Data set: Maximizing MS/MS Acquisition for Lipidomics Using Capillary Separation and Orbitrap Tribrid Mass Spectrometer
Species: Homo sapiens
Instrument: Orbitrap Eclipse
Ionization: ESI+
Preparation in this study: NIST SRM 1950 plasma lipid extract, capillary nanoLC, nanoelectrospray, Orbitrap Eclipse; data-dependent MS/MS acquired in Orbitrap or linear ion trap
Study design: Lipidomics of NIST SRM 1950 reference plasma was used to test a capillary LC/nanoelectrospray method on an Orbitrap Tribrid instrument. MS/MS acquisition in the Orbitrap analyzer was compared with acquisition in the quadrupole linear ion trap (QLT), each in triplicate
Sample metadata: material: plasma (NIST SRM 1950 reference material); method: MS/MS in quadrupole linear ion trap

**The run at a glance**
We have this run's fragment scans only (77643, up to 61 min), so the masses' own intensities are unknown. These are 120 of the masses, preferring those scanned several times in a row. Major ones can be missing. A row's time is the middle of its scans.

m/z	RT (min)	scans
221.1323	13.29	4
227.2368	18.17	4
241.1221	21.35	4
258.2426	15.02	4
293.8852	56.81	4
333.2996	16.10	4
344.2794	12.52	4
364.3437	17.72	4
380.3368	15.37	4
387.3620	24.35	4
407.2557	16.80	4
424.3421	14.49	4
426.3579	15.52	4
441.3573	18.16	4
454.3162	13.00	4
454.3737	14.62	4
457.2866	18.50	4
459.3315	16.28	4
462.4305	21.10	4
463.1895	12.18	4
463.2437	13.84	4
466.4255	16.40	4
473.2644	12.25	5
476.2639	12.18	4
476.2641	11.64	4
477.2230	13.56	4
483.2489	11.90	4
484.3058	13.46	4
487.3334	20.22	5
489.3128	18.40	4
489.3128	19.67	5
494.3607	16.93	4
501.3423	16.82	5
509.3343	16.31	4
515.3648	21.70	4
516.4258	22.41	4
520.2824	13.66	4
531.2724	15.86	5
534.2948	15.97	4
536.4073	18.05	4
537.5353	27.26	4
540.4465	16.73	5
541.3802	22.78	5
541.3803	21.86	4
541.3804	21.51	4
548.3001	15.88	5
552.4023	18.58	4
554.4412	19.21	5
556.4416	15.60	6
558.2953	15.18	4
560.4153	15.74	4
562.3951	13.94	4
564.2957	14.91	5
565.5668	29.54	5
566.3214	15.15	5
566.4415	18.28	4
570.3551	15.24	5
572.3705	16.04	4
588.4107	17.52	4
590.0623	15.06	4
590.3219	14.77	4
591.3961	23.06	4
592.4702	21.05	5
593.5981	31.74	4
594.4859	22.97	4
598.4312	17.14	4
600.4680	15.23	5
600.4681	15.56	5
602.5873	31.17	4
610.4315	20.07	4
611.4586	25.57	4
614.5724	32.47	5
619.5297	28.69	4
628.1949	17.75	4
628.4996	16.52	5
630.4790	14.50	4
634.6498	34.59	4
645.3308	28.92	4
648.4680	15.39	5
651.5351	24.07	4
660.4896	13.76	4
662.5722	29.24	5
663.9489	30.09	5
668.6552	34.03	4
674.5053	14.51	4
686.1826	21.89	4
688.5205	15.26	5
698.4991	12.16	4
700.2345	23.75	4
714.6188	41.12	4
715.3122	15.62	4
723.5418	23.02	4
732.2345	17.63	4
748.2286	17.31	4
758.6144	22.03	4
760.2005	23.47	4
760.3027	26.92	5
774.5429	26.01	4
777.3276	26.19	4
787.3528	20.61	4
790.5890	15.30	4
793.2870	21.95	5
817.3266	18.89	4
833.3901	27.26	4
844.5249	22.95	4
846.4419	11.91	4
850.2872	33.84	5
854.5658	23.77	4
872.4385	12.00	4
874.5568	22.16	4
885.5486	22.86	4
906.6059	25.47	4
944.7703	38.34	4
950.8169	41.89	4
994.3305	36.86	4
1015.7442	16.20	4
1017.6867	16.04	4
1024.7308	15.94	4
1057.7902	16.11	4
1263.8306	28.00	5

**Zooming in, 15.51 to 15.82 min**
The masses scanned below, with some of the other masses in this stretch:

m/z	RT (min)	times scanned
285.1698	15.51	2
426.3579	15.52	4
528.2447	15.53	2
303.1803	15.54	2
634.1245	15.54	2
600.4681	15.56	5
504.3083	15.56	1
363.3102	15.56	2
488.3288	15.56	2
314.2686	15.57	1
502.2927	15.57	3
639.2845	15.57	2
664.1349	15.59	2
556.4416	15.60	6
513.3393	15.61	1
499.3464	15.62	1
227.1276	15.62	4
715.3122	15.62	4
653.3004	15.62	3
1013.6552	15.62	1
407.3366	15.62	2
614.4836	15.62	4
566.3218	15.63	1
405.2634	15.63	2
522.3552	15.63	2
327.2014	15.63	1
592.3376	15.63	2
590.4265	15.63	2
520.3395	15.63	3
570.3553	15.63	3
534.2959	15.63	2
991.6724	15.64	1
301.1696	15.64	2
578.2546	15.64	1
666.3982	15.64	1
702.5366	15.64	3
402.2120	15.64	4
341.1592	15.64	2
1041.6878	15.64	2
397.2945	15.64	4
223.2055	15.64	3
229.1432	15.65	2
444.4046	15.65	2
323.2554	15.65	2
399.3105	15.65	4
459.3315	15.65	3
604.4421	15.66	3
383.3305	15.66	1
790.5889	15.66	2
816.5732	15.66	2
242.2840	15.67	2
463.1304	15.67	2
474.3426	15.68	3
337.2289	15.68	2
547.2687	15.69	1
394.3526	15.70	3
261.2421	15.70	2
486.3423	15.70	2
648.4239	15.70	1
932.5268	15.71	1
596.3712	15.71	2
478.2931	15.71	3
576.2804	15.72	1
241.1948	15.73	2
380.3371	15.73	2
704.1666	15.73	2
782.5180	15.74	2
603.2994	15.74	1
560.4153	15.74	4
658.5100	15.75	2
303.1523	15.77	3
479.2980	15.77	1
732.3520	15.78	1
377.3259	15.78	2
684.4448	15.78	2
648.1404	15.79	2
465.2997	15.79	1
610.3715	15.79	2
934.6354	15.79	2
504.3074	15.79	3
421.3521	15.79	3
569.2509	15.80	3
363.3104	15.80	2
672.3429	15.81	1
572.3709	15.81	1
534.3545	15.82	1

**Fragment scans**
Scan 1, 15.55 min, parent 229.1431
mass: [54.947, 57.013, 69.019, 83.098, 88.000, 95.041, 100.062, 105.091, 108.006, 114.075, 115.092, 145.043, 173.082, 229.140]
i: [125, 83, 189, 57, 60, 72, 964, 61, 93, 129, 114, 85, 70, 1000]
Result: No confident match or formula.

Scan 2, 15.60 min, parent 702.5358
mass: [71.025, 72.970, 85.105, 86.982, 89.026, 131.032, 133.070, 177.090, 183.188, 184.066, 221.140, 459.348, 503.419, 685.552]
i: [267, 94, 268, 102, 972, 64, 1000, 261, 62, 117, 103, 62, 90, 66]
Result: The ion is C35H76NO12+. A better scan would help confirm this.

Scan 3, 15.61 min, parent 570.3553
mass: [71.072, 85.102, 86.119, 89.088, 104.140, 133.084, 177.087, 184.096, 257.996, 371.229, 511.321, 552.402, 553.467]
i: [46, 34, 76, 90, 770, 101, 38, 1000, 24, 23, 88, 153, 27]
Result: The ion is C30H53NO7P+. A better scan would help confirm this.

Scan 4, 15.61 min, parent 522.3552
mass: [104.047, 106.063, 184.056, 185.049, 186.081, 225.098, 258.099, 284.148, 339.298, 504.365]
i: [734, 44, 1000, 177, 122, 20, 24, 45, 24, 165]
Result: Tentative composition C26H53NO7P+. A better scan would help confirm this.

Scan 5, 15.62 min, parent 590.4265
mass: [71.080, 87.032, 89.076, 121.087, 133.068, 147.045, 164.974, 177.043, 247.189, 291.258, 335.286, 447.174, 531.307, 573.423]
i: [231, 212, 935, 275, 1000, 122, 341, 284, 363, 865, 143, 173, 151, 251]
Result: The ion is C31H60NO9+. A better scan would help confirm this. Much of the strong signal is not assigned to this ion.

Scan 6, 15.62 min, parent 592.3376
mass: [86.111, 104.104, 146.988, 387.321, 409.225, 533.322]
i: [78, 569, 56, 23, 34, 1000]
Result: Tentatively the lipid LPC 22:5 (C30H52NO7P, [M+Na]+). A better scan would help confirm this. Confidence 0.53.
Assigned peaks:
- 533.322 = C28H49NNaO5P+•

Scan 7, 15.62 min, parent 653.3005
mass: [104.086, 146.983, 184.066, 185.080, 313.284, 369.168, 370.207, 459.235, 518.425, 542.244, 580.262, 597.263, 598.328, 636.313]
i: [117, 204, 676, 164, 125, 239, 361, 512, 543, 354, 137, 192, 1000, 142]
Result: Tentative composition C33H51O9P2+. This ion alone may not settle the call.

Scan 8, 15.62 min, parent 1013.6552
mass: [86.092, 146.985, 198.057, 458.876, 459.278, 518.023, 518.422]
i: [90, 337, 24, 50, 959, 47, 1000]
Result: The ion is C48H100N2NaO14P2+. A better scan would help confirm this. Confidence 0.97.

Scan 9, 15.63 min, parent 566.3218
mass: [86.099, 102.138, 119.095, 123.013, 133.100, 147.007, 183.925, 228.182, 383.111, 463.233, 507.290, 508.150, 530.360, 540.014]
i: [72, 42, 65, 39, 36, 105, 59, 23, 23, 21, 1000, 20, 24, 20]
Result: Tentative composition C28H50NNaO7P+. This ion alone may not settle the call.

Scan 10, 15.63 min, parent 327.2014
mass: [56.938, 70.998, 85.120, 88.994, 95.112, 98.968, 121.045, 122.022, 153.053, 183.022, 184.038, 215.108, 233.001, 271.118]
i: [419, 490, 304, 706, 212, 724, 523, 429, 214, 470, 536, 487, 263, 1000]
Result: Tentative composition C14H31O8+. Much of the strong signal is not assigned to this ion.

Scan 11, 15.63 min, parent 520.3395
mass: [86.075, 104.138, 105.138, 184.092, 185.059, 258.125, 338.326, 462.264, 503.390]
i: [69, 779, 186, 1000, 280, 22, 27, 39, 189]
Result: The ion is C26H51NO7P+. A better scan would help confirm this. Much of the strong signal is not assigned to this ion.

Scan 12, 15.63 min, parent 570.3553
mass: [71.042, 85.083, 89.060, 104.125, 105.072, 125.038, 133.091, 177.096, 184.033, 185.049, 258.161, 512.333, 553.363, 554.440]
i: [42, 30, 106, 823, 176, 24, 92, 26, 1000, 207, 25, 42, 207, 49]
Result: Comes out with scan 6, and the two masses fit one molecule, C30H52NO7P, as [M+Na]+ there and [M+H]+ here. That would make the ion C30H53NO7P+.

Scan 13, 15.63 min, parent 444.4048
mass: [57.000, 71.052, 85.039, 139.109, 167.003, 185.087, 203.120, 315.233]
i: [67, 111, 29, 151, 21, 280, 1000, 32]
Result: The ion is C26H54NO4+. A better scan would help confirm this. Much of the strong signal is not assigned to this ion.

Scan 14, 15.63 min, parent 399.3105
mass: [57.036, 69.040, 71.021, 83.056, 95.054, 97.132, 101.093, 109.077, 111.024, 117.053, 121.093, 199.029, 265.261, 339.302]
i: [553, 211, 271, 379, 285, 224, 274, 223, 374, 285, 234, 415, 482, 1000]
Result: The ion is C23H43O5+. A better scan would help confirm this. Much of the strong signal is not assigned to this ion.

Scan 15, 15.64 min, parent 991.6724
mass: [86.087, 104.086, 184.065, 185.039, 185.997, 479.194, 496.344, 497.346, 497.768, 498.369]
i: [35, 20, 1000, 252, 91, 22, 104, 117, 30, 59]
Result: Tentatively the lipid LPC 16:0 (C24H50NO7P, [2M+H]+). This ion alone may not settle the call. Confidence 0.55.
Assigned peaks:
- 498.369 = C28H53NO4P+

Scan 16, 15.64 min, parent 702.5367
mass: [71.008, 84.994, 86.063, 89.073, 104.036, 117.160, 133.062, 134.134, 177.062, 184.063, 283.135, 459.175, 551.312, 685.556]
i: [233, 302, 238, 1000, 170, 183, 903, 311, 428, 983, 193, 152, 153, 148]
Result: Tentative composition C35H76NO12+. A better scan would help confirm this. Much of the strong signal is not assigned to this ion.

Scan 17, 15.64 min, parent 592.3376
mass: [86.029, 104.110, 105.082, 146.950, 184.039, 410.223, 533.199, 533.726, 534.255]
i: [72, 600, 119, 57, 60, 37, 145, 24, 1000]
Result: The ion is C30H52NNaO7P+. A better scan would help confirm this.

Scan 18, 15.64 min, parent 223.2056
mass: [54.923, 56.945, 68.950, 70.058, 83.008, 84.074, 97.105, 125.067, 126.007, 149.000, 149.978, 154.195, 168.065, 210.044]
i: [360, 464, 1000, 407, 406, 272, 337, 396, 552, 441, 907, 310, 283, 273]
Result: Tentative composition C15H27O+. Much of the strong signal is not assigned to this ion.

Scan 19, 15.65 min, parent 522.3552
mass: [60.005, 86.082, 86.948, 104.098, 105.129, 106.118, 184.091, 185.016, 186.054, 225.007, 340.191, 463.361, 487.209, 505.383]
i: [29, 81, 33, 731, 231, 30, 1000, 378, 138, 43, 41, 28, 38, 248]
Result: The ion is C26H53NO7P+. A better scan would help confirm this. Much of the strong signal is not assigned to this ion.

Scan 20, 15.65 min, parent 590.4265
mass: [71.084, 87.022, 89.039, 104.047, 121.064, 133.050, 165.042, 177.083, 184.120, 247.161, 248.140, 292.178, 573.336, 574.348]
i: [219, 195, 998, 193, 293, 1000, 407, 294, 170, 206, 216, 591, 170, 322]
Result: The ion is C31H60NO9+. Confidence 0.98. Class: Phenol ethers. A better scan would help confirm this.
Assigned peaks:
- 248.140 = C15H20O3+•
- 165.042 = C8H7NO3+•
- 133.050 = C5H9O4+
- 121.064 = C8H9O+
- 89.039 = C7H5+

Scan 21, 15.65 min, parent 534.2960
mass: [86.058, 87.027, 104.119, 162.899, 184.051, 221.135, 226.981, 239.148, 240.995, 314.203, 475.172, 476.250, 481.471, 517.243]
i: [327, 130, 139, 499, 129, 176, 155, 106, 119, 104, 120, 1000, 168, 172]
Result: The ion is C24H50KNO7P+. A better scan would help confirm this.

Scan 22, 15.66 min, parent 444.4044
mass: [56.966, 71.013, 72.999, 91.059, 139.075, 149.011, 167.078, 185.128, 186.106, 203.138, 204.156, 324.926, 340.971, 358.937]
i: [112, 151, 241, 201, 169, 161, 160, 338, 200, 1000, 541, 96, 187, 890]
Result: Tentative composition C26H54NO4+. Much of the strong signal is not assigned to this ion.

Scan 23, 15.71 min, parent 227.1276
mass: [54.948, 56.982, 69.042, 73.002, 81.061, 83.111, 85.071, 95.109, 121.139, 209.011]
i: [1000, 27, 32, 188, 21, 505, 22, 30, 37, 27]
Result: The ion is C12H19O4+. A better scan would help confirm this. Much of the strong signal is not assigned to this ion.

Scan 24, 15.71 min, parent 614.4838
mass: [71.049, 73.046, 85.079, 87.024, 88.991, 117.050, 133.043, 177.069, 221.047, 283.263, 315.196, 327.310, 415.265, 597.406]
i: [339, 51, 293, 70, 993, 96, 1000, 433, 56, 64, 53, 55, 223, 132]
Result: Tentative composition C31H68NO10+. A better scan would help confirm this. Much of the strong signal is not assigned to this ion.

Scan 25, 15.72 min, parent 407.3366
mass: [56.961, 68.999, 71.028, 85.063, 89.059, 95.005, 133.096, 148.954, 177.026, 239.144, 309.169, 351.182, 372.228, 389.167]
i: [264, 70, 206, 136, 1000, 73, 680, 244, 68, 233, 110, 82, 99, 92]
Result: Tentative composition C22H47O6+. Much of the strong signal is not assigned to this ion.

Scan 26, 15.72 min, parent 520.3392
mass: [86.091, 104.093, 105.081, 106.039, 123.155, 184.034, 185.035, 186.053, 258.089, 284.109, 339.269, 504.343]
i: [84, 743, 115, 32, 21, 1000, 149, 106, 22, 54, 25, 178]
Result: The ion is C26H51NO7P+. A better scan would help confirm this.

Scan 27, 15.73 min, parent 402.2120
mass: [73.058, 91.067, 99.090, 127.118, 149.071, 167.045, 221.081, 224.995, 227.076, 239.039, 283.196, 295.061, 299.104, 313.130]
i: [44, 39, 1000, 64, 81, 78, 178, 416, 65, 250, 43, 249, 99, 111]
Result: Reads as siloxane background ion. A better scan would help confirm this. Confidence 0.93.

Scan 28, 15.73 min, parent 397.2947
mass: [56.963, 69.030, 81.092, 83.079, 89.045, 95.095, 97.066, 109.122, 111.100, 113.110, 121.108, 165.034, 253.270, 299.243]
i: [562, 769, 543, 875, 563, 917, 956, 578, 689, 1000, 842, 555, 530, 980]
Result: The ion is C23H41O5+. A better scan would help confirm this. Much of the strong signal is not assigned to this ion.

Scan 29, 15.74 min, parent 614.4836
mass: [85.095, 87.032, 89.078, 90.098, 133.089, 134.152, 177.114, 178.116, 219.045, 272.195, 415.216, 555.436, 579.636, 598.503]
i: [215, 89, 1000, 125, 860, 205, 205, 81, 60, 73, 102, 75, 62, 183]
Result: Tentative composition C31H68NO10+. Much of the strong signal is not assigned to this ion.

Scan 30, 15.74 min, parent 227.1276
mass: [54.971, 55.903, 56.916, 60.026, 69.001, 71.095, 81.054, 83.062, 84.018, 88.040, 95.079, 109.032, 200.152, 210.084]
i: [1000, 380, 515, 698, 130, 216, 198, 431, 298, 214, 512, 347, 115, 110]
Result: The ion is C12H19O4+. A better scan would help confirm this. Much of the strong signal is not assigned to this ion.

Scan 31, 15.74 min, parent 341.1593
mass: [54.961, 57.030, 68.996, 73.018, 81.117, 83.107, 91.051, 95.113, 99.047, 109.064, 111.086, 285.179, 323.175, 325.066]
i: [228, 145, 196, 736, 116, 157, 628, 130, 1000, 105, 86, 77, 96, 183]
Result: Tentative composition C17H25O7+. Much of the strong signal is not assigned to this ion.

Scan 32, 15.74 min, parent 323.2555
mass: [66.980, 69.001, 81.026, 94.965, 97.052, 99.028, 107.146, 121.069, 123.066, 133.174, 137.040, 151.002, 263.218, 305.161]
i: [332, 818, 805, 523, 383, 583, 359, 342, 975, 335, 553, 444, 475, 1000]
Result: No annotation.

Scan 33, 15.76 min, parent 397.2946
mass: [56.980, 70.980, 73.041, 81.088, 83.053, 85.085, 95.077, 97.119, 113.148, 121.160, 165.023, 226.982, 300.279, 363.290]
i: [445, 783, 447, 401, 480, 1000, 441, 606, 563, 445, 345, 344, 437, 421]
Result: The ion is C23H41O5+. A better scan would help confirm this. Much of the strong signal is not assigned to this ion.

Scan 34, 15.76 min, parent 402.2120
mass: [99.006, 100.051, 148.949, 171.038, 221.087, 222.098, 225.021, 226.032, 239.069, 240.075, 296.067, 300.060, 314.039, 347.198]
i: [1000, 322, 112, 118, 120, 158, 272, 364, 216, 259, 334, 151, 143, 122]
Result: Reads as siloxane background ion. A better scan would help confirm this. Confidence 0.93.

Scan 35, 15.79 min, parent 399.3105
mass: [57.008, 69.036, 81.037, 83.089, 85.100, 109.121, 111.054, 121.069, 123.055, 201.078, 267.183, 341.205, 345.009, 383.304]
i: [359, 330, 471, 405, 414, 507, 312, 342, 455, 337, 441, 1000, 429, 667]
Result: The ion is C23H43O5+. A better scan would help confirm this. Much of the strong signal is not assigned to this ion.

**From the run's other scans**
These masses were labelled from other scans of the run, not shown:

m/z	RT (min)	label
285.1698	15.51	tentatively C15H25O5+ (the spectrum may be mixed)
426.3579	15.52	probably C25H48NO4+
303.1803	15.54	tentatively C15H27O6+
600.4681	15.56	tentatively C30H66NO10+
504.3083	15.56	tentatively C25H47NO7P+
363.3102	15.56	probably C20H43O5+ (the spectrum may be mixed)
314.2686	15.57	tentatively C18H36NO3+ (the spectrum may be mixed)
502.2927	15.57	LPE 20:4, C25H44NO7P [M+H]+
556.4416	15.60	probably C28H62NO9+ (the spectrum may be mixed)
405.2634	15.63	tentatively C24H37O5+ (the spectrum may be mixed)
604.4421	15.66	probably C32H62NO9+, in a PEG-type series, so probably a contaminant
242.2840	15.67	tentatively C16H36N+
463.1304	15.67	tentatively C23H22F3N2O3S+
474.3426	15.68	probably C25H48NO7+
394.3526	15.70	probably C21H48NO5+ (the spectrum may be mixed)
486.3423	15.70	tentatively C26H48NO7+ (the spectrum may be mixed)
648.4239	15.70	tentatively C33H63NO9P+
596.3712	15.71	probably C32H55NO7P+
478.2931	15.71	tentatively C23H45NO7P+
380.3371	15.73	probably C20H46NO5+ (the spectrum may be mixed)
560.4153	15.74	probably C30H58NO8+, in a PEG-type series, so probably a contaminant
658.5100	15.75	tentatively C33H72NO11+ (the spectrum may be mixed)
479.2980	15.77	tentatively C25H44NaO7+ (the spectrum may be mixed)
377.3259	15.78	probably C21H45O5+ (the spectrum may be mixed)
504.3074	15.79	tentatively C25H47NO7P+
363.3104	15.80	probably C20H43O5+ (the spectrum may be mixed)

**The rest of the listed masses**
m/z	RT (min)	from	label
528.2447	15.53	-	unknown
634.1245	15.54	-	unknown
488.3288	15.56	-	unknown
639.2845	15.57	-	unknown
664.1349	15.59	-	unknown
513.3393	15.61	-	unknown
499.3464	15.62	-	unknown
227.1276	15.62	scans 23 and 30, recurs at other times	probably C12H19O4+ (the spectrum may be mixed) (perhaps background, or a peak's tail)
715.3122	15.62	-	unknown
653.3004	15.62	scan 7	tentatively C33H51O9P2+
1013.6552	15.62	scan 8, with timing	probably [2M+Na]+ of the molecule that gives 991.6724 (tentatively LPC 16:0)
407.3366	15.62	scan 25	tentatively C22H47O6+ (the spectrum may be mixed)
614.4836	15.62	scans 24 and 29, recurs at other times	tentatively C31H68NO10+ (the spectrum may be mixed) (perhaps background, or a peak's tail)
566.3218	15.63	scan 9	tentatively C28H50NNaO7P+
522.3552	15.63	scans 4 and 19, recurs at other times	tentatively C26H53NO7P+ (perhaps background, or a peak's tail)
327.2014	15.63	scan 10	tentatively C14H31O8+ (the spectrum may be mixed)
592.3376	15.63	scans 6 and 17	tentatively LPC 22:5, C30H52NO7P [M+Na]+
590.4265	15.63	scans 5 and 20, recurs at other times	probably C31H60NO9+ (the spectrum may be mixed) (perhaps background, or a peak's tail)
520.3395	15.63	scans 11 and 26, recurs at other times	probably C26H51NO7P+ (the spectrum may be mixed) (perhaps background, or a peak's tail)
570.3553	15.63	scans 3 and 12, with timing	probably [M+H]+ of the molecule that gives 592.3376 (tentatively LPC 22:5)
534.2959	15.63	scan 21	probably C24H50KNO7P+
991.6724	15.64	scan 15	tentatively LPC 16:0, C24H50NO7P [2M+H]+
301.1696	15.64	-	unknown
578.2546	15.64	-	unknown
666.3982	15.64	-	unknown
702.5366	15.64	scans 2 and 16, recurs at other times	probably C35H76NO12+ (perhaps background, or a peak's tail)
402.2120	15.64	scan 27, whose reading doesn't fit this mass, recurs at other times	unknown (perhaps background, or a peak's tail)
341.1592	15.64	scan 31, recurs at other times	tentatively C17H25O7+ (the spectrum may be mixed) (perhaps background, or a peak's tail)
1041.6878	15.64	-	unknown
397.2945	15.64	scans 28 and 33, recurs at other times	probably C23H41O5+ (the spectrum may be mixed) (perhaps background, or a peak's tail)
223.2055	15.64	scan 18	tentatively C15H27O+ (the spectrum may be mixed)
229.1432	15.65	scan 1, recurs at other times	unknown (perhaps background, or a peak's tail)
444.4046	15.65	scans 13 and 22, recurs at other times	probably C26H54NO4+ (the spectrum may be mixed) (perhaps background, or a peak's tail)
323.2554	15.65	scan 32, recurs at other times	unknown (perhaps background, or a peak's tail)
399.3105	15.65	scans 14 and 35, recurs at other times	probably C23H43O5+ (the spectrum may be mixed) (perhaps background, or a peak's tail)
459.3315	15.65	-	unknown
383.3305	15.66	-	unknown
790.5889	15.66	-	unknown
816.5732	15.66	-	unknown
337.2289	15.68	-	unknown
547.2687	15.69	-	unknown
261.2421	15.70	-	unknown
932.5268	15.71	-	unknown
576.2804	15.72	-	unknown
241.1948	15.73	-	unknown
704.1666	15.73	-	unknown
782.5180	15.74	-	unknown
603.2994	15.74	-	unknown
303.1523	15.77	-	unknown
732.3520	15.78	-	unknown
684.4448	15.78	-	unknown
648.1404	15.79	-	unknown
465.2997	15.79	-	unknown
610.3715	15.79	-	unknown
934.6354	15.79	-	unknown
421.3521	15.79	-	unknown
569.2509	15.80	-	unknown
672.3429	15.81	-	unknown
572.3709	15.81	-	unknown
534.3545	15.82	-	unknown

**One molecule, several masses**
- At 15.63 min, 2 masses probably come from one molecule, tentatively LPC 22:5 (C30H52NO7P): 592.3376 [M+Na]+ and 570.3553 [M+H]+.
- At 15.64 min, 2 masses probably come from one molecule, tentatively LPC 16:0 (C24H50NO7P): 991.6724 [2M+H]+ and 1013.6552 [2M+Na]+.